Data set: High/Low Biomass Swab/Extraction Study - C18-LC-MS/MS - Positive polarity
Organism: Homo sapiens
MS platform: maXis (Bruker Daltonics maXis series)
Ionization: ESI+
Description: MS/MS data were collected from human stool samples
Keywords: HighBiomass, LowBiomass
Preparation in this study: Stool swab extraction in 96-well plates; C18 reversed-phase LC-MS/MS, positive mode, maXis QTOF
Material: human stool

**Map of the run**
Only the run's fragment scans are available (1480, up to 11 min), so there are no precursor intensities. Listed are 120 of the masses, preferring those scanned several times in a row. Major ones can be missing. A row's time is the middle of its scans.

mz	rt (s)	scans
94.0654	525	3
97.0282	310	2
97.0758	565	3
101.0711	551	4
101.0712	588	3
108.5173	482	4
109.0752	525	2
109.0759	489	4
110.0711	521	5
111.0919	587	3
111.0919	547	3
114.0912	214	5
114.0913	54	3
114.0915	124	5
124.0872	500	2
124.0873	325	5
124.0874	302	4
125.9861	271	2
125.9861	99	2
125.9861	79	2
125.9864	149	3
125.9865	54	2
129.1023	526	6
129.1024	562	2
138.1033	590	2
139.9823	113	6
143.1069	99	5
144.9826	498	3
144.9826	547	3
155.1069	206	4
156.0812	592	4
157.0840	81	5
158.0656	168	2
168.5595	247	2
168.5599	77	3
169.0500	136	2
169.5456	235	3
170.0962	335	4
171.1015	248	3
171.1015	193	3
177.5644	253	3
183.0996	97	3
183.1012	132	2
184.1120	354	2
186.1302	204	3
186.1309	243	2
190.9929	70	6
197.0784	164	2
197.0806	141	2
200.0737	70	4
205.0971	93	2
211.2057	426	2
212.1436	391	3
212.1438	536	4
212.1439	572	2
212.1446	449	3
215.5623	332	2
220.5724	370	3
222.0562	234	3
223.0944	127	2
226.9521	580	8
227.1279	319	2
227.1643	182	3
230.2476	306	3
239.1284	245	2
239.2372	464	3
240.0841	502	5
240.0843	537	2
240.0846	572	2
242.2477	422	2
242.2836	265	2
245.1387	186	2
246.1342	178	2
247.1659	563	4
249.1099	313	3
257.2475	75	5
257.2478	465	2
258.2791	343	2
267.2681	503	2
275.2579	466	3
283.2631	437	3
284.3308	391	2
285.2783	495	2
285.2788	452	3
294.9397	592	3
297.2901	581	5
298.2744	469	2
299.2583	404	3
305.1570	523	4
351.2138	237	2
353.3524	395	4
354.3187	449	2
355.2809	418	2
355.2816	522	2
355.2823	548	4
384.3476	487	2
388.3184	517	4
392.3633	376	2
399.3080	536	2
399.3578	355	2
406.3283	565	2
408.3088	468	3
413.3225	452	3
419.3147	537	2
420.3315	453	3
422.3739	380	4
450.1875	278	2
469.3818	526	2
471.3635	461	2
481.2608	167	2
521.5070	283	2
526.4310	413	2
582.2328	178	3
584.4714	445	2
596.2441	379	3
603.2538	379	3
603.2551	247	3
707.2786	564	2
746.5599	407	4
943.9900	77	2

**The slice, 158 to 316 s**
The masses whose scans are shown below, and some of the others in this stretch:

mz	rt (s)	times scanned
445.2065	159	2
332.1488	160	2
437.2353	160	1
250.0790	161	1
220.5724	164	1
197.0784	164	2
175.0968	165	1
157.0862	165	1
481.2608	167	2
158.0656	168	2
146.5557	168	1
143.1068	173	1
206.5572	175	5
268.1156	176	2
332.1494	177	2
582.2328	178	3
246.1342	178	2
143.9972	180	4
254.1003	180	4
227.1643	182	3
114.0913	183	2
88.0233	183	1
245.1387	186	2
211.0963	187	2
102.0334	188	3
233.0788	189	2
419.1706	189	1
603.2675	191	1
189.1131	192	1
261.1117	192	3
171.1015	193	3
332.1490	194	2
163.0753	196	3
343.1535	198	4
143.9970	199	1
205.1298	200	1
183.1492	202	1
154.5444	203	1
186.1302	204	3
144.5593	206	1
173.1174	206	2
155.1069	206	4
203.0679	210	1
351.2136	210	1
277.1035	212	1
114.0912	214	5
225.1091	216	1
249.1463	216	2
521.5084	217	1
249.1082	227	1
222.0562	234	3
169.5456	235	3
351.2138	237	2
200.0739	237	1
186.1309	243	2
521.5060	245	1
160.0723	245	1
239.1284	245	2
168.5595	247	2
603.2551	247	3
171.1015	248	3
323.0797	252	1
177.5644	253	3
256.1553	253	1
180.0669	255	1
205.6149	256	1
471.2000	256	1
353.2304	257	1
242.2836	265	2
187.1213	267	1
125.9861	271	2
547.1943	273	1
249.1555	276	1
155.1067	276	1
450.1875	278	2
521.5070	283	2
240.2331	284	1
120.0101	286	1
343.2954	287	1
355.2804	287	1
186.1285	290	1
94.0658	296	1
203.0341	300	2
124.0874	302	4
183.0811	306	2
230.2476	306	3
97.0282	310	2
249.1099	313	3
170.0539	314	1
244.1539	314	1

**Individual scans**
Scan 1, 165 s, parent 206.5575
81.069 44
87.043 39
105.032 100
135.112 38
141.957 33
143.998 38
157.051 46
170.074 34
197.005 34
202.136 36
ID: Unknown.

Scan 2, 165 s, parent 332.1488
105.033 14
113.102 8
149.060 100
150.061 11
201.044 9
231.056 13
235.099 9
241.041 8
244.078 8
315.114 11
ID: Ion formula probably C18H22NO5+. (p = 0.56)

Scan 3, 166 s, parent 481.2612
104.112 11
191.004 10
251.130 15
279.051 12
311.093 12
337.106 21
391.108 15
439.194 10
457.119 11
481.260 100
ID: Ion formula probably C20H42NaO11+. This ion alone may not settle the call.

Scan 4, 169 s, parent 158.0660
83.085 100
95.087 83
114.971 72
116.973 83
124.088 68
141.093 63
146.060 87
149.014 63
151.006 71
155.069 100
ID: Fragments with one fitting formula: 95.087 C7H11+.

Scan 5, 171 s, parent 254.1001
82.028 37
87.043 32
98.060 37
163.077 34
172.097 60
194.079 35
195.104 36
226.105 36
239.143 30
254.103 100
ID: Neutral losses: CO to 226.105, C2H4O2 to 194.079. Fragments with one fitting formula: 87.043 C4H7O2+.

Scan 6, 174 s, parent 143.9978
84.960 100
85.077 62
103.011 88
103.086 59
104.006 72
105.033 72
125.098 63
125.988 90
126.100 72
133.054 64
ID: Unknown.

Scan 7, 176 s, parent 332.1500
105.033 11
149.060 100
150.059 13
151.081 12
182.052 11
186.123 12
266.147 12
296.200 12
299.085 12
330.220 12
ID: Ion formula probably C18H22NO5+. (p = 0.78).
Structure candidates for C18H18O5 [M+NH4]+, most likely first:
  Diethylene glycol dibenzoate, O=C(OCCOCCOC(=O)c1ccccc1)c1ccccc1 (0.19)
  not listed (0.81)

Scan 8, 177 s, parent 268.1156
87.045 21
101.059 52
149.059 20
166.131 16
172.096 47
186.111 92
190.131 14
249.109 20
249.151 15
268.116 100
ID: Likely formula C11H19NO5 ([M+Na]+, ion C11H19NNaO5+). This ion alone may not settle the call. (p = 0.74)

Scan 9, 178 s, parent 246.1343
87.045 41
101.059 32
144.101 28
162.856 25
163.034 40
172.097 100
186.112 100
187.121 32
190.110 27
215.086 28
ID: Neutral losses: C2H4O2 to 186.112. Assigned product ions: 186.112 C9H16NO3+, 172.097 C8H14NO3+, 87.045 C4H7O2+. Ion formula probably C11H20NO5+. (p = 0.78)

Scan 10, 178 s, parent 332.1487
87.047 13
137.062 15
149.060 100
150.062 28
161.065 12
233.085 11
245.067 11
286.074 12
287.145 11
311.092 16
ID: Ion formula probably C18H22NO5+. This scan alone may not settle the call.

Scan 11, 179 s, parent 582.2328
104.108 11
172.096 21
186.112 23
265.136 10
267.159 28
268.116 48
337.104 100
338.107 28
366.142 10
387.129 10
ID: Fragments with one fitting formula: 104.108 C5H14NO+. Ranked ion formulas (unconfirmed): C24H41NO13P+ 0.15.

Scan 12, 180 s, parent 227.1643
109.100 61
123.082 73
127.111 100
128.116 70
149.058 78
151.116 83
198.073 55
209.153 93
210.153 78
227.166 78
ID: Neutral losses: H2O to 209.153. Peaks explained: 209.153 C13H21O2+, 127.111 C8H15O+, 109.100 C8H13+. Ion formula C13H23O3+; adduct and structure open. Some main peaks are unassigned, so the spectrum may be mixed.

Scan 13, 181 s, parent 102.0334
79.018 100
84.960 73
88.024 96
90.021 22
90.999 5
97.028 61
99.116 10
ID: Unassigned.

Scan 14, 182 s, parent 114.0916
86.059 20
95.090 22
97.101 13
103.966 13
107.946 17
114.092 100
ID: Neutral losses: C2H4 to 86.059. Likely formula C6H11NO ([M+H]+, ion C6H12NO+).

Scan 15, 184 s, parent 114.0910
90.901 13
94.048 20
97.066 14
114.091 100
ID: Ion formula probably C6H12NO+.

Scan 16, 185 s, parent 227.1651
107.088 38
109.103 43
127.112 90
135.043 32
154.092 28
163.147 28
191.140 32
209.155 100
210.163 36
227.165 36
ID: Neutral losses: H2O to 209.155. Ion formula C13H23O3+; adduct and structure open. Some main peaks are unassigned, so the spectrum may be mixed.

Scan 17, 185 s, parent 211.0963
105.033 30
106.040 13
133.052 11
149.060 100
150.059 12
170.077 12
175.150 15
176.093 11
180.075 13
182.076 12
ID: Likely formula C11H14O4 ([M+H]+, ion C11H15O4+). (p = 0.79).
Structure candidates for C11H14O4 [M+H]+, most likely first:
  2-(2-Hydroxyethoxy)ethyl benzoate, O=C(OCCOCCO)c1ccccc1 (0.38)
  not listed (0.62)

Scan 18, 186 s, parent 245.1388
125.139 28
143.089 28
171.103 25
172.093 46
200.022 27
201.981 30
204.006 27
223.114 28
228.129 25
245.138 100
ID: Ion formula C12H21O5+; adduct and structure open. This scan alone may not settle the call. Some main peaks are unassigned, so the spectrum may be mixed.

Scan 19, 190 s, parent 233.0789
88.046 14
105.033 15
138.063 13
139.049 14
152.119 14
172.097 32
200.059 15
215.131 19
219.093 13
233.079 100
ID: Ion formula probably C11H14NaO4+. This ion alone may not settle the call. Some main peaks are unassigned, so the spectrum may be mixed.

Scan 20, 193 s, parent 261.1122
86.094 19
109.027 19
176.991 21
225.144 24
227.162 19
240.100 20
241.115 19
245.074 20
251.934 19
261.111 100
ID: Ion formula probably C13H18NaO4+. This ion alone may not settle the call. Some main peaks are unassigned, so the spectrum may be mixed.

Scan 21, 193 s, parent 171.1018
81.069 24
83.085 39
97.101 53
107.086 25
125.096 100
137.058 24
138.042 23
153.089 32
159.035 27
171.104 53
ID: Neutral losses: CH2O2 to 125.096, CH2O2 + H2O to 107.086, C2H2O3 to 97.101. Ranked ion formulas (unconfirmed): C9H15O3+ 0.77. Assuming C9H15O3+: fragment formulas: 125.096 C8H13O+, 107.086 C8H11+, 97.101 C7H13+, 83.085 C6H11+. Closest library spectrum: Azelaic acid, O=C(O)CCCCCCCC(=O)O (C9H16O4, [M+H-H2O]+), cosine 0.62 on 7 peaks; too weak to name it.

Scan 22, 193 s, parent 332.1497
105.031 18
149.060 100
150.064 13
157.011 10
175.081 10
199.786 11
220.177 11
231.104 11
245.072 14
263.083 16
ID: Ion formula probably C18H22NO5+. This scan alone may not settle the call. (p = 0.82)

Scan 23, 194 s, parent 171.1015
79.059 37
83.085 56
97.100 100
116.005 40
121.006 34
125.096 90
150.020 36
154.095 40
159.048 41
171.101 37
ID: Neutral losses: CH2O2 to 125.096, C2H2O3 to 97.100. Likely formula C9H14O3 ([M+H]+, ion C9H15O3+). Some main peaks are unassigned, so the spectrum may be mixed.

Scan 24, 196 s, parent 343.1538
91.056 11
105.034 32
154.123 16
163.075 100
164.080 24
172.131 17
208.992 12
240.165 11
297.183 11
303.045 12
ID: Tentatively Di(propylene glycol) dibenzoate, CC(COCC(C)OC(=O)c1ccccc1)OC(=O)c1ccccc1 or a related isomer (C20H22O5, [M+H]+). Some main peaks are unassigned, so the spectrum may be mixed.

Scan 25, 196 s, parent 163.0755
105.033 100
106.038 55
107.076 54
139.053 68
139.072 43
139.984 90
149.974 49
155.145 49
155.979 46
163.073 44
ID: Ion formula probably C10H11O2+. Possibly formed in the source. Some main peaks are unassigned, so the spectrum may be mixed.

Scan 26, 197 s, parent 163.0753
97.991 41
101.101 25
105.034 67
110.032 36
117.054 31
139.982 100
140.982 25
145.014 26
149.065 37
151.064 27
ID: No confident match or formula.

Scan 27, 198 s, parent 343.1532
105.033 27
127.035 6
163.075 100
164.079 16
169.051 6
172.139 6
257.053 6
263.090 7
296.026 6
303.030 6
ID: [M+H]+ of C20H22O5; best candidate, uncertain: Di(propylene glycol) dibenzoate, CC(COCC(C)OC(=O)c1ccccc1)OC(=O)c1ccccc1. (p = 0.63).
Structure candidates for C20H22O5 [M+H]+, most likely first:
  Di(propylene glycol) dibenzoate, CC(COCC(C)OC(=O)c1ccccc1)OC(=O)c1ccccc1 (0.63)
  2-(2-benzoyloxypropoxy)propyl benzoate, CC(COC(=O)c1ccccc1)OCC(C)OC(=O)c1ccccc1 (0.07)
  3-(3-benzoyloxypropoxy)propyl benzoate, O=C(OCCCOCCCOC(=O)c1ccccc1)c1ccccc1 (0.06)
  not listed (0.24)

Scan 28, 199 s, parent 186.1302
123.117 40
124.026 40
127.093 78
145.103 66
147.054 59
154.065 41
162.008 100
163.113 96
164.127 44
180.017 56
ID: Fragments with one fitting formula: 123.117 C9H15+.

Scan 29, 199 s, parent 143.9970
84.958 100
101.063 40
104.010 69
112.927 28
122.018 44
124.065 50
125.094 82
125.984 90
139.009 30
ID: Reads as inorganic or metal-containing ion. This scan alone may not settle the call. (p = 0.53)

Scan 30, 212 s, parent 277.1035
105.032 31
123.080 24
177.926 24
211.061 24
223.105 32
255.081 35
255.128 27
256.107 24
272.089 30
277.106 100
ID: Ion formula probably C13H18NaO5+. This ion alone may not settle the call. Some main peaks are unassigned, so the spectrum may be mixed.

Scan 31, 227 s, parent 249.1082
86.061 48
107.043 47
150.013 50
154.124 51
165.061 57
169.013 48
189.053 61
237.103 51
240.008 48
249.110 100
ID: Ion formula probably C12H18NaO4+. This ion alone may not settle the call. Some main peaks are unassigned, so the spectrum may be mixed.

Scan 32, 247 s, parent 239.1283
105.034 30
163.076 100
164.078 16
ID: Likely formula C13H18O4 ([M+H]+, ion C13H19O4+). (p = 0.99) Class: Benzene and substituted derivatives.

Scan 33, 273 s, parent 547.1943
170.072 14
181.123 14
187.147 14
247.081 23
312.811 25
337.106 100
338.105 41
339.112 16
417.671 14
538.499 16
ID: Unassigned.

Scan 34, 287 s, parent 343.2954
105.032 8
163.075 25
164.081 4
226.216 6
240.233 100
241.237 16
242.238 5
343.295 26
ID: Ion formula probably C19H39N2O3+. This ion alone may not settle the call. (p = 0.58)

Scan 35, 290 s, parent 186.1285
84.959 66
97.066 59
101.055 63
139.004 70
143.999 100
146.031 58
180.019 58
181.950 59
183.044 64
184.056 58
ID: No confident match or formula.

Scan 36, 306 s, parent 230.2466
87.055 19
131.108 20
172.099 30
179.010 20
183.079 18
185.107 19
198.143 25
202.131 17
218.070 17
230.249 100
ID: Not annotated.

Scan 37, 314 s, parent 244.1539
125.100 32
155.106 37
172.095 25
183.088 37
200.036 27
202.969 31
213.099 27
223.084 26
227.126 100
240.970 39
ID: Neutral losses: NH3 to 227.126. Ion formula probably C12H22NO4+.

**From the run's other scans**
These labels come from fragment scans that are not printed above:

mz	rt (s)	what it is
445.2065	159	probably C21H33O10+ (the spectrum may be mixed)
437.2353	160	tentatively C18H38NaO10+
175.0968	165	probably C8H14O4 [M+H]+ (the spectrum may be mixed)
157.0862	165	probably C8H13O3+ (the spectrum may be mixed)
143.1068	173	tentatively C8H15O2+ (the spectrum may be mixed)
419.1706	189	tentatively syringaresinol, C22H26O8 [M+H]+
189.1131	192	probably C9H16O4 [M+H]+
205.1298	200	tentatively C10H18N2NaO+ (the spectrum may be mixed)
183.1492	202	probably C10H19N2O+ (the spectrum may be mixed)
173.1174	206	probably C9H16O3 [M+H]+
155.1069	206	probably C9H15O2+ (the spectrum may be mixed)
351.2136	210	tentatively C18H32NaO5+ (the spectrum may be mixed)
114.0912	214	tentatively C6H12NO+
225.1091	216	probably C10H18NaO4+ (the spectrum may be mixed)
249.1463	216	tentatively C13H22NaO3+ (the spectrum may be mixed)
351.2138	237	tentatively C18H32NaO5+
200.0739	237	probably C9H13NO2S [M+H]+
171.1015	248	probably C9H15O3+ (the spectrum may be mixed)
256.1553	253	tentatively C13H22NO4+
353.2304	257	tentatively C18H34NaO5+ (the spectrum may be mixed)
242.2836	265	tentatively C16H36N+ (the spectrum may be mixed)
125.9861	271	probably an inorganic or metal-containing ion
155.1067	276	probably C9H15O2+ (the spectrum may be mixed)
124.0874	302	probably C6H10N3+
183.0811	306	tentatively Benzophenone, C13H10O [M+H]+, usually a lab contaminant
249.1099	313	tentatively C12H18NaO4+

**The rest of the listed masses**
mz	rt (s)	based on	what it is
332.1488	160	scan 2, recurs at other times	tentatively C18H22NO5+ (perhaps background, or a peak's tail)
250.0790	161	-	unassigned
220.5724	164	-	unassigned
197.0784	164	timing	probably [M+Na]+ of the molecule that gives 175.0968 (C8H14O4)
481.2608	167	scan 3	tentatively C20H42NaO11+
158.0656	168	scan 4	unassigned
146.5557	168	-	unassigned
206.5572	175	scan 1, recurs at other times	unassigned (perhaps background, or a peak's tail)
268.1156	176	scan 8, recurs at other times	probably C11H19NO5 [M+Na]+ (perhaps background, or a peak's tail)
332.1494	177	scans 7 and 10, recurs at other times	tentatively C18H22NO5+ (perhaps background, or a peak's tail)
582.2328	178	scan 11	unassigned
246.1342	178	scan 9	tentatively C11H20NO5+
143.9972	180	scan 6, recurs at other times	unassigned (perhaps background, or a peak's tail)
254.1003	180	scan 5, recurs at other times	unassigned (perhaps background, or a peak's tail)
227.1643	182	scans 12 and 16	probably C13H23O3+ (the spectrum may be mixed)
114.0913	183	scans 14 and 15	probably C6H11NO [M+H]+
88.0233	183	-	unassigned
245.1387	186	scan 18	probably C12H21O5+ (the spectrum may be mixed)
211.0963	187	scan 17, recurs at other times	probably C11H14O4 [M+H]+ (perhaps background, or a peak's tail)
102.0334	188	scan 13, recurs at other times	unassigned (perhaps background, or a peak's tail)
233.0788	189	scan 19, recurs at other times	tentatively C11H14NaO4+ (the spectrum may be mixed) (perhaps background, or a peak's tail)
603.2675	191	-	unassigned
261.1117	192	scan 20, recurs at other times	tentatively C13H18NaO4+ (the spectrum may be mixed) (perhaps background, or a peak's tail)
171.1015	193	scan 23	probably C9H14O3 [M+H]+ (the spectrum may be mixed)
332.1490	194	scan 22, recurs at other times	tentatively C18H22NO5+ (perhaps background, or a peak's tail)
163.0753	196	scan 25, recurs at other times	tentatively C10H11O2+ (the spectrum may be mixed) (perhaps background, or a peak's tail)
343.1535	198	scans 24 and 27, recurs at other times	tentatively Di(propylene glycol) dibenzoate or an isomer, C20H22O5 [M+H]+ (the spectrum may be mixed), usually a lab contaminant (perhaps background, or a peak's tail)
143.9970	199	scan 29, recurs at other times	probably an inorganic or metal-containing ion (perhaps background, or a peak's tail)
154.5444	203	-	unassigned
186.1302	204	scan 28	unassigned
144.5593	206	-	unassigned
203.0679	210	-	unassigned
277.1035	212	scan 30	tentatively C13H18NaO5+ (the spectrum may be mixed)
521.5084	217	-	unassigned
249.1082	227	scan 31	tentatively C12H18NaO4+ (the spectrum may be mixed)
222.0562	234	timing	probably [M+Na]+ of the molecule that gives 200.0739 (C9H13NO2S)
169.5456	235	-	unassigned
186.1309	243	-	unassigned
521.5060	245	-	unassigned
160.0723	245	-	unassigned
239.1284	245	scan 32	probably C13H18O4 [M+H]+
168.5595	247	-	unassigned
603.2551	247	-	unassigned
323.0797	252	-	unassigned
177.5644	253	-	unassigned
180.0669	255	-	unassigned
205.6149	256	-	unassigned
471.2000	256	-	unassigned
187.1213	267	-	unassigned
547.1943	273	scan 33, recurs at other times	unassigned (perhaps background, or a peak's tail)
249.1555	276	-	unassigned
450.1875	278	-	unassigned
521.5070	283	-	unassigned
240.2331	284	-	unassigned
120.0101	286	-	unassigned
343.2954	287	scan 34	tentatively C19H39N2O3+
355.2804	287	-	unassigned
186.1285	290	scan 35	unassigned
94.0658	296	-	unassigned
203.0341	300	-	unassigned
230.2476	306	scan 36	unassigned
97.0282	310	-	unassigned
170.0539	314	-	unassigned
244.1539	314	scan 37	tentatively C12H22NO4+

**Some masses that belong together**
- At 165 s, 2 masses probably come from one molecule, C8H14O4: 175.0968 [M+H]+ and 197.0784 [M+Na]+.
- At 237 s, 2 masses probably come from one molecule, C9H13NO2S: 200.0739 [M+H]+ and 222.0562 [M+Na]+.